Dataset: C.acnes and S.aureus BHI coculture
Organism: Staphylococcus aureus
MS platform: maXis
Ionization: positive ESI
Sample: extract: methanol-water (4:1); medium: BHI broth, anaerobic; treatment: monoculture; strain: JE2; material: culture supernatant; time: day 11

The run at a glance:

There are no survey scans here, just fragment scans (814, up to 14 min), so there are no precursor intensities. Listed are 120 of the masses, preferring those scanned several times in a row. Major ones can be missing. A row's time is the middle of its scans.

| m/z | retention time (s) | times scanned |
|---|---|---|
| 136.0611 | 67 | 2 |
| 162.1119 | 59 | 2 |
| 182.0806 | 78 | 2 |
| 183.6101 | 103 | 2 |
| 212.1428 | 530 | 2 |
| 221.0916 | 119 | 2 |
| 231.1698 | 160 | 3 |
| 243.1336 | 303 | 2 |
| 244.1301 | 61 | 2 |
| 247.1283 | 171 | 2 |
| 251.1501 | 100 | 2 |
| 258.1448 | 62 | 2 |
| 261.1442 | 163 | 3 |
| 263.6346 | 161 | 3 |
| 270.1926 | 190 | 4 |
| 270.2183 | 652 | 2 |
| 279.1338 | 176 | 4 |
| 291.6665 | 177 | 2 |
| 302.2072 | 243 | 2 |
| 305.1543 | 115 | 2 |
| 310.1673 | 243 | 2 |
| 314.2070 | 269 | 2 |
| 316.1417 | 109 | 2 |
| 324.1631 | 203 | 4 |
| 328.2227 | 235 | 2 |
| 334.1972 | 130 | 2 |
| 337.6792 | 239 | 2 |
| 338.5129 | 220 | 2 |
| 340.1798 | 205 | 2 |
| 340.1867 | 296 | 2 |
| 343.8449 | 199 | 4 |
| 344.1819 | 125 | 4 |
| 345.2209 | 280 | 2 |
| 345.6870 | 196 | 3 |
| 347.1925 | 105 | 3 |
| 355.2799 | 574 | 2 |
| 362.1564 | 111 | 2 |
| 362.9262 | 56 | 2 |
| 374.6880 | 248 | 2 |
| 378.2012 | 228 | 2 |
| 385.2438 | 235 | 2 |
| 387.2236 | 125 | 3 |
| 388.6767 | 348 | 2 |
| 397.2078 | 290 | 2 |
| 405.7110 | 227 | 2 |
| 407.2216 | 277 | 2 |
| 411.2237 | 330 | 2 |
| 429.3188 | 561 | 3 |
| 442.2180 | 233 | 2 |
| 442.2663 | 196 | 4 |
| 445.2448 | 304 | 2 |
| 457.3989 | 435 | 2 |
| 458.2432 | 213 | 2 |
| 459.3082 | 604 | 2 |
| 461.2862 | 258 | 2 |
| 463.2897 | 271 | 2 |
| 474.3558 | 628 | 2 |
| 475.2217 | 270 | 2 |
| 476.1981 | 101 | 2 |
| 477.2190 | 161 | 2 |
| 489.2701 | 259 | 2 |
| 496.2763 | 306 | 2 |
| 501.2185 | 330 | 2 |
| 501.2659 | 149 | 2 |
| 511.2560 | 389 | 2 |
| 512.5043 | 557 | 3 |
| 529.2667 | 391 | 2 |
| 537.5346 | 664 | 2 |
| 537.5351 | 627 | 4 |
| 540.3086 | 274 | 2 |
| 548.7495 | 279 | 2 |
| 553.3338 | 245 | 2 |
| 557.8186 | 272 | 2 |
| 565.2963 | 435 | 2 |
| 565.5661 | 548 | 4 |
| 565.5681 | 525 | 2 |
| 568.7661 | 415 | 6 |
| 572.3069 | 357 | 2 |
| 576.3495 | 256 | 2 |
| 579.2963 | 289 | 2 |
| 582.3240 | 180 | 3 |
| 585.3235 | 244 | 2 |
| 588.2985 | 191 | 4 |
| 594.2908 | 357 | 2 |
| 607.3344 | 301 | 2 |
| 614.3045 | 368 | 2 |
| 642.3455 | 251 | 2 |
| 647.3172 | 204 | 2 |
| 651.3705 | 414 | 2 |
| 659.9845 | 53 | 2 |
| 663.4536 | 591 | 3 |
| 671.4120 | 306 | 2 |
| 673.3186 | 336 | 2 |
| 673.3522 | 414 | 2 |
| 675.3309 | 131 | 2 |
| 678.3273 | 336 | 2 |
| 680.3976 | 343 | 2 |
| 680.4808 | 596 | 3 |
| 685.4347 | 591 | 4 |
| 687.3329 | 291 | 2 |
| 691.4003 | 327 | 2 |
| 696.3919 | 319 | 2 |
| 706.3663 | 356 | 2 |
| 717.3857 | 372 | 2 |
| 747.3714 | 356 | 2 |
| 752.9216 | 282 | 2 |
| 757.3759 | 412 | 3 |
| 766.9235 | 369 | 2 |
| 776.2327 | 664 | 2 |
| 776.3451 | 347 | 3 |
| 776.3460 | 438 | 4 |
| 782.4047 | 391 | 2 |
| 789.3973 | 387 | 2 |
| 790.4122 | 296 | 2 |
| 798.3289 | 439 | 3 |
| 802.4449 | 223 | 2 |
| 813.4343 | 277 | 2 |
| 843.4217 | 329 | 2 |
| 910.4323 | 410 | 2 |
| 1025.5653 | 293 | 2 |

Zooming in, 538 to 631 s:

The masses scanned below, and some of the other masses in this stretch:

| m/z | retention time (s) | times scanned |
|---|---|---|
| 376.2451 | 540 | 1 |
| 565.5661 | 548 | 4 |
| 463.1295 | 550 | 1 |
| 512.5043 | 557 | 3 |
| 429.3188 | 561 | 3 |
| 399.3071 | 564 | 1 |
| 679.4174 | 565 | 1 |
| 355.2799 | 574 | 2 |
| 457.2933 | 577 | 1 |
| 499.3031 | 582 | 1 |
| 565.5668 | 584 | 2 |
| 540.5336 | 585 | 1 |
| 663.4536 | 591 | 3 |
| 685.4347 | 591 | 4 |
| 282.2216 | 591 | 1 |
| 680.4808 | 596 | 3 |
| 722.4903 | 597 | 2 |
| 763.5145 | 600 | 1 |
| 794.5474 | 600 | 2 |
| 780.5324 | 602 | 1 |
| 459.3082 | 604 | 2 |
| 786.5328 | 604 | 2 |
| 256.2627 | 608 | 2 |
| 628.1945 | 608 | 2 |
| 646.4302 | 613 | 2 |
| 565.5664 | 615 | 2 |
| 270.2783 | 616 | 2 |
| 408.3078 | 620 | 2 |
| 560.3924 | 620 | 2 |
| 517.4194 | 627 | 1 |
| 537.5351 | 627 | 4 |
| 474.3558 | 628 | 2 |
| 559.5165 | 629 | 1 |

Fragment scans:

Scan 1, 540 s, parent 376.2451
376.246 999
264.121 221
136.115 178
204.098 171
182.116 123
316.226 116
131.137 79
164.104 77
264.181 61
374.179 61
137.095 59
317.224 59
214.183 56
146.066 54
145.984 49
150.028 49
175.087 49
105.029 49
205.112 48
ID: Likely formula C20H35NO4 ([M+Na]+, ion C20H35NNaO4+). This ion alone may not settle the call.
Fragment ions:
376.246 precursor
316.226 C20H30NO2+
264.121 C12H19NNaO4+
204.098 C10H15NNaO2+
182.116 C10H16NO2+
164.104 C8H15NNaO+
137.095 C9H13O+

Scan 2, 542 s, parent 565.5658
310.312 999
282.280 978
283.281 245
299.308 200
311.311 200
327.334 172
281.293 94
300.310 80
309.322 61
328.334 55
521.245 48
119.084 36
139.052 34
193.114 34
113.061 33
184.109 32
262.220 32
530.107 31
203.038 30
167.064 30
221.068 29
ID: Ion formula C36H73N2O2+; adduct and structure open. A better scan would help confirm this.

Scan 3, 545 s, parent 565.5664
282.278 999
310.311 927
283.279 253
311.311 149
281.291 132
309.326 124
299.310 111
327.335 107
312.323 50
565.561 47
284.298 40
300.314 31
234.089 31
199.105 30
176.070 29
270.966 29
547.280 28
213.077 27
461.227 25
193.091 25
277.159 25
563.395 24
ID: Ion formula C36H73N2O2+; adduct and structure open. A better scan would help confirm this.

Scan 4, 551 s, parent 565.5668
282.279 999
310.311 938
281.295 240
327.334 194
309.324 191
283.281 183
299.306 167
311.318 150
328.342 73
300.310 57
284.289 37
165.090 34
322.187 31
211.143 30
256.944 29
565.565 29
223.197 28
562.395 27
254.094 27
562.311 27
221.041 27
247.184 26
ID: Tentatively N-[2-(hexadecanoylamino)ethyl]octadecanamide, CCCCCCCCCCCCCCCCCC(=O)NCCNC(=O)CCCCCCCCCCCCCCC or a related isomer (C36H72N2O2, [M+H]+). A better scan would help confirm this.
Fragment ions:
565.565 precursor
327.334 C20H43N2O+
309.324 C20H41N2+
282.279 C18H36NO+
281.295 C18H37N2+

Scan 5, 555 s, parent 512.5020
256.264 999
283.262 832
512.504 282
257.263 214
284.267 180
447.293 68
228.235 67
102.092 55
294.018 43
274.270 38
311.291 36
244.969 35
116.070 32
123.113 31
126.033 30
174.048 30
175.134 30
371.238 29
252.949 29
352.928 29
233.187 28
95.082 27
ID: Ion formula C32H66NO3+; adduct and structure open. A better scan would help confirm this.

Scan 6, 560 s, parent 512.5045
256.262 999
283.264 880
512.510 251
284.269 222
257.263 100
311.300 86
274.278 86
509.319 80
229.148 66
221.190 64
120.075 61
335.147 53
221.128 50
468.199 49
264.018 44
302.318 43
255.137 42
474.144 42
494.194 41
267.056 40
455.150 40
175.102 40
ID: Best ion formula, uncertain: C32H66NO3+. A better scan would help confirm this.

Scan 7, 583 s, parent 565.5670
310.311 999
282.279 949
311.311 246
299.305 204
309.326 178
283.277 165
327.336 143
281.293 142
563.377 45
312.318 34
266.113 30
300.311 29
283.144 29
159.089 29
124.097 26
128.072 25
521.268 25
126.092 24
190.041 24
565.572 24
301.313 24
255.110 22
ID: Ion formula C36H73N2O2+; adduct and structure open. Likely class: Fatty Acyls. A better scan would help confirm this.
Fragment ions:
327.336 C20H43N2O+
309.326 C20H41N2+
299.305 C18H39N2O+
282.279 C18H36NO+
281.293 C18H37N2+

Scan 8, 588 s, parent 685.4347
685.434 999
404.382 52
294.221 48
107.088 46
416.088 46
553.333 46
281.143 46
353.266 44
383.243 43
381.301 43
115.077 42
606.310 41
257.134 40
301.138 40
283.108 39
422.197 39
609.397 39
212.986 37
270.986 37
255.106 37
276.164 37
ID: Best ion formula, uncertain: C42H63NaO4P+. This ion alone may not settle the call.

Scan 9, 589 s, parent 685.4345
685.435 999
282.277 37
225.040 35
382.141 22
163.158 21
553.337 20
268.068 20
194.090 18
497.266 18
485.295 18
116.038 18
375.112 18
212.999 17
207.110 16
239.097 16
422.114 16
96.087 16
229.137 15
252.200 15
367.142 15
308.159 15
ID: Ion formula C42H63NaO4P+; adduct and structure open. This ion alone may not settle the call.

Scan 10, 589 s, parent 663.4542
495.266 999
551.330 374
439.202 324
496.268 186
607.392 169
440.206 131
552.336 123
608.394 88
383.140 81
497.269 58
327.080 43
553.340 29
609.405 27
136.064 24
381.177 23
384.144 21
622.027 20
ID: Ion formula C42H64O4P+; adduct and structure open.

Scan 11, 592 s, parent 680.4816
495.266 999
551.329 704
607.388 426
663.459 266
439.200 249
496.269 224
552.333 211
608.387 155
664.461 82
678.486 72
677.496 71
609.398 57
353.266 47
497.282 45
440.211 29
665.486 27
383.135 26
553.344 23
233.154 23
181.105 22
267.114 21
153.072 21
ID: Likely Tris(2,4-di-tert-butylphenyl)phosphate, CC(C)(C)c1ccc(OP(=O)(Oc2ccc(C(C)(C)C)cc2C(C)(C)C)Oc2ccc(C(C)(C)C)cc2C(C)(C)C)c(C(C)(C)C)c1 (C42H63O4P, [M+NH4]+). Likely class: Organic phosphoric acids and derivatives.
Candidates for C42H63O4P [M+NH4]+, with the chance of each:
Tris(2,4-di-tert-butylphenyl)phosphate, CC(C)(C)c1ccc(OP(=O)(Oc2ccc(C(C)(C)C)cc2C(C)(C)C)Oc2ccc(C(C)(C)C)cc2C(C)(C)C)c(C(C)(C)C)c1 (73%)
not listed (27%)
Fragment ions:
607.388 C38H56O4P+
495.266 C30H40O4P+
439.200 C26H32O4P+

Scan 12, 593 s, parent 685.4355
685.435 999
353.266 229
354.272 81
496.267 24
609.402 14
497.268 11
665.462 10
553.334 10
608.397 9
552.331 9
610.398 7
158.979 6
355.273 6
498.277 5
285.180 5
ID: Best ion formula, uncertain: C42H63NaO4P+. This ion alone may not settle the call.

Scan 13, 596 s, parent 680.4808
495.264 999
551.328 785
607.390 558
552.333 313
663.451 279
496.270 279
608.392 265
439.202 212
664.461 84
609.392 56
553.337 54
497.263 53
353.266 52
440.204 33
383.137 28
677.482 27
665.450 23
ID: Likely Tris(2,4-di-tert-butylphenyl)phosphate, CC(C)(C)c1ccc(OP(=O)(Oc2ccc(C(C)(C)C)cc2C(C)(C)C)Oc2ccc(C(C)(C)C)cc2C(C)(C)C)c(C(C)(C)C)c1 (C42H63O4P, [M+NH4]+). Likely class: Organic phosphoric acids and derivatives.
Candidates for C42H63O4P [M+NH4]+, with the chance of each:
Tris(2,4-di-tert-butylphenyl)phosphate, CC(C)(C)c1ccc(OP(=O)(Oc2ccc(C(C)(C)C)cc2C(C)(C)C)Oc2ccc(C(C)(C)C)cc2C(C)(C)C)c(C(C)(C)C)c1 (80%)
not listed (20%)
Fragment ions:
663.451 C42H64O4P+
607.390 C38H56O4P+
551.328 C34H48O4P+
495.264 C30H40O4P+
439.202 C26H32O4P+

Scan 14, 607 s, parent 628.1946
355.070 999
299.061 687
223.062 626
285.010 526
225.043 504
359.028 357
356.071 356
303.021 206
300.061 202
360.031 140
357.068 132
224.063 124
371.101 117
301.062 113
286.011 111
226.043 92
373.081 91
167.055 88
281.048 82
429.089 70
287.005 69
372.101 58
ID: Reads as siloxane background ion.

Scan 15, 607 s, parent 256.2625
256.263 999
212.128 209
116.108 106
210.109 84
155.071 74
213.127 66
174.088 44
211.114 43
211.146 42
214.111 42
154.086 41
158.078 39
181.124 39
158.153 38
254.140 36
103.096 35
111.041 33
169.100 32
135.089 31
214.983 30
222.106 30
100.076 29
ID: Best ion formula, uncertain: C16H34NO+. A better scan would help confirm this.

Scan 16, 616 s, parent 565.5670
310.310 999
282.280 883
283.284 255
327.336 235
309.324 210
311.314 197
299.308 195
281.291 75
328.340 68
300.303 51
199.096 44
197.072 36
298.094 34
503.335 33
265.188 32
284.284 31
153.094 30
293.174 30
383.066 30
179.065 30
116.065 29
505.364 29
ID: Ion formula C36H73N2O2+; adduct and structure open. A better scan would help confirm this.

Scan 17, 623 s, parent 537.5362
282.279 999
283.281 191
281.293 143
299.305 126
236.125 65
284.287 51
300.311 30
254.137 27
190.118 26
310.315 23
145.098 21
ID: Tentatively N-[2-(hexadecanoylamino)ethyl]hexadecanamide, CCCCCCCCCCCCCCCC(=O)NCCNC(=O)CCCCCCCCCCCCCCC or a related isomer (C34H68N2O2, [M+H]+). A better scan would help confirm this.
Fragment ions:
299.305 C18H39N2O+
282.279 C18H36NO+
281.293 C18H37N2+

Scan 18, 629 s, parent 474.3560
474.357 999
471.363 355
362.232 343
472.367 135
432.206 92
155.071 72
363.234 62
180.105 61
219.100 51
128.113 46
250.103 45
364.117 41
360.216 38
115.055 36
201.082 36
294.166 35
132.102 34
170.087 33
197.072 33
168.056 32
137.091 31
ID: Best ion formula, uncertain: C29H48NO4+.

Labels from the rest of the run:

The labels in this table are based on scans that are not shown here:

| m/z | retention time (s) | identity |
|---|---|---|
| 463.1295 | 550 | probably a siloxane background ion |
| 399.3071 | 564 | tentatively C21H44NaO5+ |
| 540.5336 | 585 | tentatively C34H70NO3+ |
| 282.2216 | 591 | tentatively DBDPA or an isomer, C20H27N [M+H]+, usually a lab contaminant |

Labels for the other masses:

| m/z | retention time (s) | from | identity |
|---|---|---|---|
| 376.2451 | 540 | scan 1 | probably C20H35NO4 [M+Na]+ |
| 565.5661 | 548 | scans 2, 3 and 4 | tentatively N-[2-(hexadecanoylamino)ethyl]octadecanamide or an isomer, C36H72N2O2 [M+H]+, usually a lab contaminant |
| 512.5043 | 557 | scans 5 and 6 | probably C32H66NO3+ |
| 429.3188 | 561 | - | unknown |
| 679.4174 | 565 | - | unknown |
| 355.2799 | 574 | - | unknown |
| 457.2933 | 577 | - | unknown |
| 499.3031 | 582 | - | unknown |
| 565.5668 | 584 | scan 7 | probably C36H73N2O2+ |
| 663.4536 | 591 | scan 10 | probably C42H64O4P+ |
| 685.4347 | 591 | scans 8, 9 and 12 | tentatively C42H63NaO4P+ |
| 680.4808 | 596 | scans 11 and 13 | likely Tris(2,4-di-tert-butylphenyl)phosphate, C42H63O4P [M+NH4]+, usually a lab contaminant |
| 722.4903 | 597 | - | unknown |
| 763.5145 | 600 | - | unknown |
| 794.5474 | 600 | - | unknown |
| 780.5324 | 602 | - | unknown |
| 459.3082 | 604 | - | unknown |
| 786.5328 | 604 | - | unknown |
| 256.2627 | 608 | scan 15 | tentatively C16H34NO+ |
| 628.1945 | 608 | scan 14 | probably a siloxane background ion |
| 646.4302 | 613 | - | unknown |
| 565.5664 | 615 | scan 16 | probably C36H73N2O2+ |
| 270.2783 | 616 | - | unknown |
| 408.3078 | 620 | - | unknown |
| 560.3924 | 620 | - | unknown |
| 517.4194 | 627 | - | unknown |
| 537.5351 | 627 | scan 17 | tentatively N-[2-(hexadecanoylamino)ethyl]hexadecanamide or an isomer, C34H68N2O2 [M+H]+, usually a lab contaminant |
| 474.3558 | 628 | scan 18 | tentatively C29H48NO4+ |
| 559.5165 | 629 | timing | probably [M+Na]+ of the molecule that gives 537.5351 (tentatively N-[2-(hexadecanoylamino)ethyl]hexadecanamide or an isomer), usually a lab contaminant |

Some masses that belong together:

- At 627 s, 2 masses probably come from one molecule, tentatively N-[2-(hexadecanoylamino)ethyl]hexadecanamide or an isomer (C34H68N2O2), usually a lab contaminant: 537.5351 [M+H]+ and 559.5165 [M+Na]+.